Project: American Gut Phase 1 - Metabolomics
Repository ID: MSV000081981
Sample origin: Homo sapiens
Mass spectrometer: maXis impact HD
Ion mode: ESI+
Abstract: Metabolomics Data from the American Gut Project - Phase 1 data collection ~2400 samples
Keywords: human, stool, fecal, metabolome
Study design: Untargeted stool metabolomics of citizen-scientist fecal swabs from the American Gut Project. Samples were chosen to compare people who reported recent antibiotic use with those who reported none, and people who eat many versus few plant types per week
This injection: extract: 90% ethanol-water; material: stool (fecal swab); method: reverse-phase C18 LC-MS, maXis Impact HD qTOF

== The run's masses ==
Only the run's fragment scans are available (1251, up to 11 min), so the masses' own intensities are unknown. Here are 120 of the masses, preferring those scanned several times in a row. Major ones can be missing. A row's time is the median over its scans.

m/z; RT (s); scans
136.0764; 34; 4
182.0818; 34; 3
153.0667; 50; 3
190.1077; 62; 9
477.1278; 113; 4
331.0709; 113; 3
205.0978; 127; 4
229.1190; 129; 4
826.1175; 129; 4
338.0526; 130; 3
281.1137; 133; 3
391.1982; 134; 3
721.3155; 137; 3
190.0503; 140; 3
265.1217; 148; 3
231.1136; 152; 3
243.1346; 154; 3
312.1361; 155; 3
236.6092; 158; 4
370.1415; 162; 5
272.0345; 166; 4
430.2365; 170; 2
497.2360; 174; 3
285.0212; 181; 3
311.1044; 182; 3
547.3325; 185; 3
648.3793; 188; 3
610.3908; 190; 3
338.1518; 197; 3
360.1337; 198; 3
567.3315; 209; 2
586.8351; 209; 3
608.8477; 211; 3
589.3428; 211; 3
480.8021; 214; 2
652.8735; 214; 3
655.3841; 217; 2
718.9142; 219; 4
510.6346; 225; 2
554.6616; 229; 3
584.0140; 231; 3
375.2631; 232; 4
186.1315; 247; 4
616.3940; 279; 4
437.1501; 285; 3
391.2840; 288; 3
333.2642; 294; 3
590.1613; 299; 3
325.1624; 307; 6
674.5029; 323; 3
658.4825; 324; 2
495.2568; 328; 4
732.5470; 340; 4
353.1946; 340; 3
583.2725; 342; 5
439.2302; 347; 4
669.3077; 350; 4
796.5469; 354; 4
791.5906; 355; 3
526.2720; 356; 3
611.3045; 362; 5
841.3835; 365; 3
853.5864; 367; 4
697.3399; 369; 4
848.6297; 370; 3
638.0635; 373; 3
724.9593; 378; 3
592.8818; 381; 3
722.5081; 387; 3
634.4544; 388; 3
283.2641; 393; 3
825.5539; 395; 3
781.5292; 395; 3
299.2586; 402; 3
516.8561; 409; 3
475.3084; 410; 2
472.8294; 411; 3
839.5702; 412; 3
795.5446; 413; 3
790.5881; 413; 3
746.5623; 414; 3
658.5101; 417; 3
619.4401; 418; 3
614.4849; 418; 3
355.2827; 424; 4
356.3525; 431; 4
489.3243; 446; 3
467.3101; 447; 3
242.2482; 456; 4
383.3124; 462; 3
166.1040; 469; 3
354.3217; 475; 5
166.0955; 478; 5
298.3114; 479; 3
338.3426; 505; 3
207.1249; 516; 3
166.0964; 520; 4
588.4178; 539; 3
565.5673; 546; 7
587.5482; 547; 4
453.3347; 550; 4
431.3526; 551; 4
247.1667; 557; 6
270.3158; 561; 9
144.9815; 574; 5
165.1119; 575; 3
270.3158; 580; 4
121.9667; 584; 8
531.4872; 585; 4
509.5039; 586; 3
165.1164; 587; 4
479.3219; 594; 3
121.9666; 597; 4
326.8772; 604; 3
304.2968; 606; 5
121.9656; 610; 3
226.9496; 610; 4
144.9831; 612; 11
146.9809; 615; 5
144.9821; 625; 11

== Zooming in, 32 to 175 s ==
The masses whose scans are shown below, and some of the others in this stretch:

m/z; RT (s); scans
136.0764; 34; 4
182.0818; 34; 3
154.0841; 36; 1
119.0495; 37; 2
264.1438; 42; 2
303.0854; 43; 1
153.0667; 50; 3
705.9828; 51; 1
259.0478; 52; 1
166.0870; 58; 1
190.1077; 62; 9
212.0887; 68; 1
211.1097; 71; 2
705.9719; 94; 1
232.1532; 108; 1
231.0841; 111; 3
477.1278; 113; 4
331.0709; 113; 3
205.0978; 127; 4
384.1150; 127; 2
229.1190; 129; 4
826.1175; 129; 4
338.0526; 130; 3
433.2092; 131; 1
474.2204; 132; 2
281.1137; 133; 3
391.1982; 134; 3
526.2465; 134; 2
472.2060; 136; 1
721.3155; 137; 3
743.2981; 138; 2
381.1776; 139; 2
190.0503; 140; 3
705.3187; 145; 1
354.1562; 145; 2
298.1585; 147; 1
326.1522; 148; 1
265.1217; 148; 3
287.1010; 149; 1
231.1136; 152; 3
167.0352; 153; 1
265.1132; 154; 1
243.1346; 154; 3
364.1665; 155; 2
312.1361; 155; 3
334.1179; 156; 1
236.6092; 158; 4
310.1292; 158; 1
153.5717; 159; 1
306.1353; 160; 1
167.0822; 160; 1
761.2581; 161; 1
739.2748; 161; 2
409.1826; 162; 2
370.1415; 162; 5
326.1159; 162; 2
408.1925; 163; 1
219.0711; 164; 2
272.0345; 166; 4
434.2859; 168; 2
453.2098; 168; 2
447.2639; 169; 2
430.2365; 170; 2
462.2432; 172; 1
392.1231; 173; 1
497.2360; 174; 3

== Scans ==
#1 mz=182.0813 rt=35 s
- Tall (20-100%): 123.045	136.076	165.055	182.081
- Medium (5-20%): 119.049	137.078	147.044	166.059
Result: C9H11NO3, seen as [M+H]+. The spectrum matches Tyrosine, C(=O)(O)C(N)Cc1ccc(O)cc1 (MSI level 2). A positional isomer or stereoisomer could give the same spectrum. Belongs to Carboxylic acids and derivatives.
Peak formulas, by exact mass:
- 119.049 C8H7O+
- 136.076 C8H10NO+
- 147.044 C9H7O2+
- 165.055 C9H9O3+
- 182.081 C9H12NO3+ precursor

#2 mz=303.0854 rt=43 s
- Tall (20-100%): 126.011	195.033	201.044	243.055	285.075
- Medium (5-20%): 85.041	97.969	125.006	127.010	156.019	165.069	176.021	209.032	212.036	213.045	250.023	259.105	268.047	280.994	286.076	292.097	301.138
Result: Best ion formula, uncertain: C16H15O6+. Much of the strong signal is not assigned to this ion.

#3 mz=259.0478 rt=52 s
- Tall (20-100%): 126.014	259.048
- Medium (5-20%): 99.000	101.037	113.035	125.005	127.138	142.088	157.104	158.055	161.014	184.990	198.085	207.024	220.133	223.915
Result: Best ion formula, uncertain: C8H11N4O4S+. This scan alone may not settle the call.

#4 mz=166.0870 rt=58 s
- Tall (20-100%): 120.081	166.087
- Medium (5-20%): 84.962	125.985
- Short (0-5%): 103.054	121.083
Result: Phenylalanine, C9H11NO2, [M+H]+, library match (level 2). SMILES NC(Cc1ccccc1)C(=O)O A positional isomer or stereoisomer could give the same spectrum. (Organic acids and derivatives > Carboxylic acids and derivatives).
Peak formulas, by exact mass:
- 103.054 C8H7+
- 120.081 C8H10N+
- 166.087 C9H12NO2+ precursor

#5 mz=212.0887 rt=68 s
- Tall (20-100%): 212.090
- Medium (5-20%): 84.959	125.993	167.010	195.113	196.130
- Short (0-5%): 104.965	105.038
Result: Composition C8H15NNaO4+; not identified further. Another ion of the same compound would help confirm this.

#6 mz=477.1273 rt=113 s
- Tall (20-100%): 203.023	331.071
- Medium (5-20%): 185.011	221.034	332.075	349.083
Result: Reads as metal adduct ion. Estimated probability 0.73.

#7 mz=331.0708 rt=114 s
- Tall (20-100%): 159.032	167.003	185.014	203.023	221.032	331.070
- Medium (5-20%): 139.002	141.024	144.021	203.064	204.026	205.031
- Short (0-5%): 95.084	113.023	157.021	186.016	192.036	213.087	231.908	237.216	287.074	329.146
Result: Reads as metal adduct ion. Estimated probability 0.62.

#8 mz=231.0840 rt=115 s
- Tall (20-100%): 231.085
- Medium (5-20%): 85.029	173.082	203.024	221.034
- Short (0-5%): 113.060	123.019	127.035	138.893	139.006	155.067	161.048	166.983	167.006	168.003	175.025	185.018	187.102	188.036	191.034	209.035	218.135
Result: Best ion formula, uncertain: C8H16NaO6+. Another ion of the same compound would help confirm this.

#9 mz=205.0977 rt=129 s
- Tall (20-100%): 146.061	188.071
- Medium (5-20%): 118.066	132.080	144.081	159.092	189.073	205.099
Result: [M+H]+, C11H12N2O2, NC(Cc1c[nH]c2ccccc12)C(=O)O, Tryptophan [level 2] Alternative with the same formula: O=C(O)CNCc1c[nH]c2ccccc12. Compound class: Organoheterocyclic compounds / Indoles and derivatives.
Peak formulas, by exact mass:
- 118.066 C8H8N+
- 132.080 C9H10N+
- 144.081 C10H10N+
- 146.061 C9H8NO+
- 159.092 C10H11N2+
- 188.071 C11H10NO2+
- 205.099 C11H13N2O2+ precursor

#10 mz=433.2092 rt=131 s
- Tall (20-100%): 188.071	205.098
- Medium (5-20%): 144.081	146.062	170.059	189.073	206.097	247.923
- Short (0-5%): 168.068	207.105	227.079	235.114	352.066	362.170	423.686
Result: C21H29N4O6+; most likely C21H28N4O6 as [M+H]+. No structure assigned.

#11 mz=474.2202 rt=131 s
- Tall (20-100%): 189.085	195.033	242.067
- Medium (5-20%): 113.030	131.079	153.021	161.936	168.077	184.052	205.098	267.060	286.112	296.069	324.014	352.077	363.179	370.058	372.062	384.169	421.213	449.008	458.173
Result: C19H32N5O9+; most likely C19H31N5O9 as [M+H]+. No structure assigned. This scan alone may not settle the call. Estimated probability 0.82.
Peak formulas, by exact mass:
- 168.077 C7H10N3O2+
- 267.060 C11H11N2O6+
- 286.112 C9H20NO9+

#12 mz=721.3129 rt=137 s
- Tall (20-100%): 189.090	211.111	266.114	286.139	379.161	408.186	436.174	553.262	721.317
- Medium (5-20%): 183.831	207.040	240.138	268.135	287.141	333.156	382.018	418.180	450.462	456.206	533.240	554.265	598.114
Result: C31H45N8O12+; most likely C31H44N8O12 as [M+H]+. No structure assigned. This scan alone may not settle the call. Estimated probability 0.72.
Peak formulas, by exact mass:
- 189.090 C12H13O2+
- 211.111 C15H15O+
- 240.138 C16H18NO+
- 721.317 C31H45N8O12+ precursor

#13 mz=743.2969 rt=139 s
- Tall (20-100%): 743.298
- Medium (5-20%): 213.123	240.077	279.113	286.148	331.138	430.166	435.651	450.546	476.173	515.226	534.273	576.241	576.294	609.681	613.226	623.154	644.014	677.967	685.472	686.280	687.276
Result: Elutes with scan 12, and the two masses fit one molecule, C31H44N8O12, as [M+H]+ there and [M+Na]+ here. So this ion is probably C31H44N8NaO12+.
Peak formulas, by exact mass:
- 213.123 C10H17N2O3+
- 686.280 C31H40N7O11+
- 687.276 C30H39N8O11+
- 743.298 C31H44N8NaO12+ precursor

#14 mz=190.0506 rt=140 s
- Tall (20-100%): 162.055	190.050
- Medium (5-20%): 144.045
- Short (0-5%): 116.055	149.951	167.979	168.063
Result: Tentatively Kynurenic acid, O=C(O)c1cc(=O)c2ccccc2[nH]1 (C10H7NO3, [M+H]+). This scan alone may not settle the call. Estimated probability 0.52.
Peak formulas, by exact mass:
- 162.055 C9H8NO2+
- 190.050 C10H8NO3+ precursor
Structure candidates for C10H7NO3 [M+H]+, most likely first:
- Kynurenic acid, O=C(O)c1cc(=O)c2ccccc2[nH]1: 0.52
- 8-hydroxy-2-quinolinecarboxylic acid, O=C(O)c1ccc2cccc(O)c2n1: 0.09
- none of these: 0.39

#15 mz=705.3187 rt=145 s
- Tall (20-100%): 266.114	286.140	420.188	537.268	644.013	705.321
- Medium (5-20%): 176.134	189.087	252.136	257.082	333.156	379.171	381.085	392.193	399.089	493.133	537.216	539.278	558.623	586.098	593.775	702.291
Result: Best ion formula, uncertain: C31H45N8O11+. This scan alone may not settle the call. Estimated probability 0.73.
Peak formulas, by exact mass:
- 399.089 C13H15N6O9+
- 493.133 C19H21N6O10+
- 537.216 C24H33N4O10+
- 705.321 C31H45N8O11+ precursor

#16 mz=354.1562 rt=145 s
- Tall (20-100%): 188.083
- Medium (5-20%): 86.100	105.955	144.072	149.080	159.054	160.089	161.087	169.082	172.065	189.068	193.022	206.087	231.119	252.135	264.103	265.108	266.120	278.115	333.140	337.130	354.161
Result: Best ion formula, uncertain: C18H20N5O3+. Estimated probability 0.58.
Peak formulas, by exact mass:
- 159.054 C7H5N5+•
- 265.108 C15H13N4O+
- 337.130 C18H17N4O3+
Structure candidates for C18H19N5O3 [M+H]+, most likely first:
- Cn1c(CN)nc2cc(C(=O)N(CCC(=O)O)c3ccccn3)ccc21: 0.22
- none of these: 0.78

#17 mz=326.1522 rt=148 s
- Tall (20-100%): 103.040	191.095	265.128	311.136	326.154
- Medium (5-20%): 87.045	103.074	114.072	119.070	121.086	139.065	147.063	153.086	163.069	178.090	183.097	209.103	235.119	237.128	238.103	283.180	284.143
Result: Fragments with one fitting formula: 121.086 C5H13O3+, 119.070 C5H11O3+, 103.040 C4H7O3+, 87.045 C4H7O2+.

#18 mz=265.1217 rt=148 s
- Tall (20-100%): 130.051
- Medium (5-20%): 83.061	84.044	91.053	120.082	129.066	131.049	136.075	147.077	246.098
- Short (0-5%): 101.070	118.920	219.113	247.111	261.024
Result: Fragments with one fitting formula: 84.044 C4H6NO+, 83.061 C4H7N2+.

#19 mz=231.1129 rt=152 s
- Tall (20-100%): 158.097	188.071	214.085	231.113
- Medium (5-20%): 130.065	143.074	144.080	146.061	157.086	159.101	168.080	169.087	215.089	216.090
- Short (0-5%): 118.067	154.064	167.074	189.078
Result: C13H14N2O2, [M+H]+: Tetrahydroharman-3-carboxylic acid or an isomer (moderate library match). CC1NC(C(=O)O)Cc2c1[nH]c1ccccc21. Class: Alkaloids and derivatives / Harmala alkaloids.
Peak formulas, by exact mass:
- 130.065 C9H8N+
- 154.064 C11H8N+
- 158.097 C11H12N+
- 168.080 C12H10N+
- 188.071 C11H10NO2+
- 214.085 C13H12NO2+
- 231.113 C13H15N2O2+ precursor

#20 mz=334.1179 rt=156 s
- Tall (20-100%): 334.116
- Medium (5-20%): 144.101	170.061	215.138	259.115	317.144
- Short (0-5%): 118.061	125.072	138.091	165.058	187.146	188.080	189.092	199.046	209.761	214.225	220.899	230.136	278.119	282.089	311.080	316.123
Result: Composition C14H18FN3NaO4+; not identified further. Another ion of the same compound would help confirm this.

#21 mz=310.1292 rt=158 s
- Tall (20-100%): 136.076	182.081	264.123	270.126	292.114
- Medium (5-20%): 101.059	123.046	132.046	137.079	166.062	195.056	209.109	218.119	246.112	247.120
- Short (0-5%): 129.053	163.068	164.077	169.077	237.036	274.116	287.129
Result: C15H20NO6+; most likely C15H19NO6 as [M+H]+. No structure assigned. Estimated probability 0.85. Likely class: Carboxylic acids and derivatives.
Peak formulas, by exact mass:
- 101.059 C5H9O2+
- 136.076 C8H10NO+
- 182.081 C9H12NO3+
- 246.112 C14H16NO3+
- 264.123 C14H18NO4+
Structure candidates for C15H19NO6 [M+H]+, most likely first:
- O=C(O)CCCCC(=O)NC(Cc1ccc(O)cc1)C(=O)O (in silico): 0.04
- CC(CCC(=O)O)C(=O)NC(Cc1ccc(O)cc1)C(=O)O: 0.04
- COC(=O)CC(C)C(=O)NC(Cc1ccc(O)cc1)C(=O)O: 0.03
- none of these: 0.89

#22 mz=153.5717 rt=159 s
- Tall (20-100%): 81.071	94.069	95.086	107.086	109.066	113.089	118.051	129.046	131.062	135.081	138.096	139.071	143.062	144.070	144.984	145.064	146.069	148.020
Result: No confident match or formula.

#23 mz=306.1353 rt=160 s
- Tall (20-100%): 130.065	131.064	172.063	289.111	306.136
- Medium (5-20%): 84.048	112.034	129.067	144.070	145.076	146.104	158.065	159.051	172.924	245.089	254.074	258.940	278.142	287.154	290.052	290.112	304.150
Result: Best ion formula, uncertain: C17H16N5O+.

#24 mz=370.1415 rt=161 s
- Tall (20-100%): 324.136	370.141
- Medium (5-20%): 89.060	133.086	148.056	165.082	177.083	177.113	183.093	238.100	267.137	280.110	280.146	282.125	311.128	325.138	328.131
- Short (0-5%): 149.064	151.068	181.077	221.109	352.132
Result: Likely CC(=O)NCC1CN(c2ccc(N(CCO)CC(=O)O)c(F)c2)C(=O)O1 (C16H20FN3O6, [M+H]+). Estimated probability 0.76. Likely class: Carboxylic acids and derivatives.
Peak formulas, by exact mass:
- 89.060 C4H9O2+
- 133.086 C6H13O3+
- 148.056 C9H7FN+
- 165.082 C9H10FN2+
- 177.113 C8H17O4+
- 183.093 C9H12FN2O+
- 221.109 C12H14FN2O+
- 238.100 C13H15FO3+•
- 280.146 C14H19FN3O2+
- 282.125 C13H17FN3O3+
- 324.136 C15H19FN3O4+
- 352.132 C16H19FN3O5+
- 370.141 C16H21FN3O6+ precursor
Structure candidates for C16H20FN3O6 [M+H]+, most likely first:
- CC(=O)NCC1CN(c2ccc(N(CCO)CC(=O)O)c(F)c2)C(=O)O1: 0.76
- none of these: 0.24

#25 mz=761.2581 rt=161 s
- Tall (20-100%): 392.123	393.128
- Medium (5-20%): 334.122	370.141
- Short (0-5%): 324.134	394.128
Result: Appears at about the same time as scan 24, and the two masses fit one molecule, C16H20FN3O6, as [M+H]+ there and [2M+Na]+ here. Tentatively CC(=O)NCC1CN(c2ccc(N(CCO)CC(=O)O)c(F)c2)C(=O)O1 (C16H20FN3O6, [2M+Na]+). Another ion of the same compound would help confirm this. Estimated probability 0.69.

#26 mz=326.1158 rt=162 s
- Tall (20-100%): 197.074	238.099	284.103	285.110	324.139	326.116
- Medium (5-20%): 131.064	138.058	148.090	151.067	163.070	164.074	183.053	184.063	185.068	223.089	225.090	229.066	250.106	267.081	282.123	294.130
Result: Tentatively CC(=O)NCC1CN(c2ccc(NCC(=O)O)c(F)c2)C(=O)O1 (C14H16FN3O5, [M+H]+). Estimated probability 0.67.
Peak formulas, by exact mass:
- 238.099 C11H13FN3O2+
- 250.106 C13H16NO4+
- 282.123 C13H17FN3O3+
- 284.103 C12H15FN3O4+
- 326.116 C14H17FN3O5+ precursor
Structure candidates for C14H16FN3O5 [M+H]+, most likely first:
- CC(=O)NCC1CN(c2ccc(NCC(=O)O)c(F)c2)C(=O)O1: 0.67
- none of these: 0.33

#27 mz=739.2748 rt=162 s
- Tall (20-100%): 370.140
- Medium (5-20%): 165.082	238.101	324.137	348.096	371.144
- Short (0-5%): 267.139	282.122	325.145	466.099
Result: Comes out with scan 24, and together they fit one molecule, C16H20FN3O6, as [M+H]+ there and [2M+H]+ here. So this ion is probably C32H41F2N6O12+.
Peak formulas, by exact mass:
- 165.082 C9H10FN2+
- 238.101 C16H13FN+

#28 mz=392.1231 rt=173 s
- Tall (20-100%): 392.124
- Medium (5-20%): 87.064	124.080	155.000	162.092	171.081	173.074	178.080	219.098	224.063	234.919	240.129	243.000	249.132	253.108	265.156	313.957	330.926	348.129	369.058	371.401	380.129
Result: Composition C16H20FN3NaO6+; not identified further. Another ion of the same compound would help confirm this.

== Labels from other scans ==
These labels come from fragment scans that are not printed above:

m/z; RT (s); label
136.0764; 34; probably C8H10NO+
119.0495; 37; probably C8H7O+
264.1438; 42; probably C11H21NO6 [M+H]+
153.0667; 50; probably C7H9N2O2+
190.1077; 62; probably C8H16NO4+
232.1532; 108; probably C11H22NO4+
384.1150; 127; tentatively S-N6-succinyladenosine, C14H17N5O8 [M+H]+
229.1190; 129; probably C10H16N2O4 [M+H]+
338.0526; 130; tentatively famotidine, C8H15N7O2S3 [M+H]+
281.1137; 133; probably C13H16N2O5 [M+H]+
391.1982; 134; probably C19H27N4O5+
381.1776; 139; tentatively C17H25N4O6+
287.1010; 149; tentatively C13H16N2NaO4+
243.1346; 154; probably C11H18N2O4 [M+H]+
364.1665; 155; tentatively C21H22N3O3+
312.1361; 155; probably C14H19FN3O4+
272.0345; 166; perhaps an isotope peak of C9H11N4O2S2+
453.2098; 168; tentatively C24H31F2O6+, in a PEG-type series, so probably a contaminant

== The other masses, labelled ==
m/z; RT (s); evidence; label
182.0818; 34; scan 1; putatively Tyrosine, C9H11NO3 [M+H]+
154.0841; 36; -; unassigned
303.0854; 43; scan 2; tentatively C16H15O6+ (the spectrum may be mixed)
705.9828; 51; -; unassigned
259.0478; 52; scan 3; tentatively C8H11N4O4S+
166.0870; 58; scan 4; putatively Phenylalanine, C9H11NO2 [M+H]+
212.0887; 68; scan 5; probably C8H15NNaO4+
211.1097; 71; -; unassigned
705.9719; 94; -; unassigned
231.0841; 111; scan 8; tentatively C8H16NaO6+
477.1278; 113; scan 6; probably a metal adduct ion
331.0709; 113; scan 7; probably a metal adduct ion
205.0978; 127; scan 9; putatively Tryptophan or an isomer, C11H12N2O2 [M+H]+
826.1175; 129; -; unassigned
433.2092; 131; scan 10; probably C21H28N4O6 [M+H]+
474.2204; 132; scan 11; probably C19H31N5O9 [M+H]+
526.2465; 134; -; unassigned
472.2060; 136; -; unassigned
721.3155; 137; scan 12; probably C31H44N8O12 [M+H]+
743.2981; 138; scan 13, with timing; probably [M+Na]+ of the molecule that gives 721.3155 (C31H44N8O12)
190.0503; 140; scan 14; tentatively Kynurenic acid, C10H7NO3 [M+H]+
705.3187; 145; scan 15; tentatively C31H45N8O11+
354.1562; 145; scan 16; tentatively C18H20N5O3+
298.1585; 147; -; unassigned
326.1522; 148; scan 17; unassigned
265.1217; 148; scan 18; unassigned
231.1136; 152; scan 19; tentatively Tetrahydroharman-3-carboxylic acid or an isomer, C13H14N2O2 [M+H]+
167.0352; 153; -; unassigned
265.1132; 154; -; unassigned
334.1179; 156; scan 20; probably C14H18FN3NaO4+
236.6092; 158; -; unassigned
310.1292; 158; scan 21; probably C15H19NO6 [M+H]+
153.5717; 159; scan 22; unassigned
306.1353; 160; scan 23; tentatively C17H16N5O+
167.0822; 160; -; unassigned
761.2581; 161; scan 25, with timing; probably [2M+Na]+ of the molecule that gives 370.1415 (C16H20FN3O6)
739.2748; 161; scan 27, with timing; probably [2M+H]+ of the molecule that gives 370.1415 (C16H20FN3O6)
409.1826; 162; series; likely an ethoxylated polymer, one of a series 44.026 Da apart in neutral mass
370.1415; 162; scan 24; likely CC(=O)NCC1CN(c2ccc(N(CCO)CC(=O)O)c(F)c2)C(=O)O1, C16H20FN3O6 [M+H]+
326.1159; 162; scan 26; tentatively CC(=O)NCC1CN(c2ccc(NCC(=O)O)c(F)c2)C(=O)O1, C14H16FN3O5 [M+H]+
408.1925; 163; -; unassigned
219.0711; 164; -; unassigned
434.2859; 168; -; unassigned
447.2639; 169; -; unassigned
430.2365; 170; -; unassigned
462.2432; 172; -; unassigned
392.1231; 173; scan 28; probably C16H20FN3NaO6+
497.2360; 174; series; likely an ethoxylated polymer, one of a series 44.026 Da apart in neutral mass

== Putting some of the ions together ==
- At 137 s, 2 masses probably come from one molecule, C31H44N8O12: 721.3155 [M+H]+ and 743.2981 [M+Na]+.
- At 162 s, 3 masses probably come from one molecule, likely CC(=O)NCC1CN(c2ccc(N(CCO)CC(=O)O)c(F)c2)C(=O)O1 (C16H20FN3O6): 370.1415 [M+H]+, 739.2748 [2M+H]+ and 761.2581 [2M+Na]+.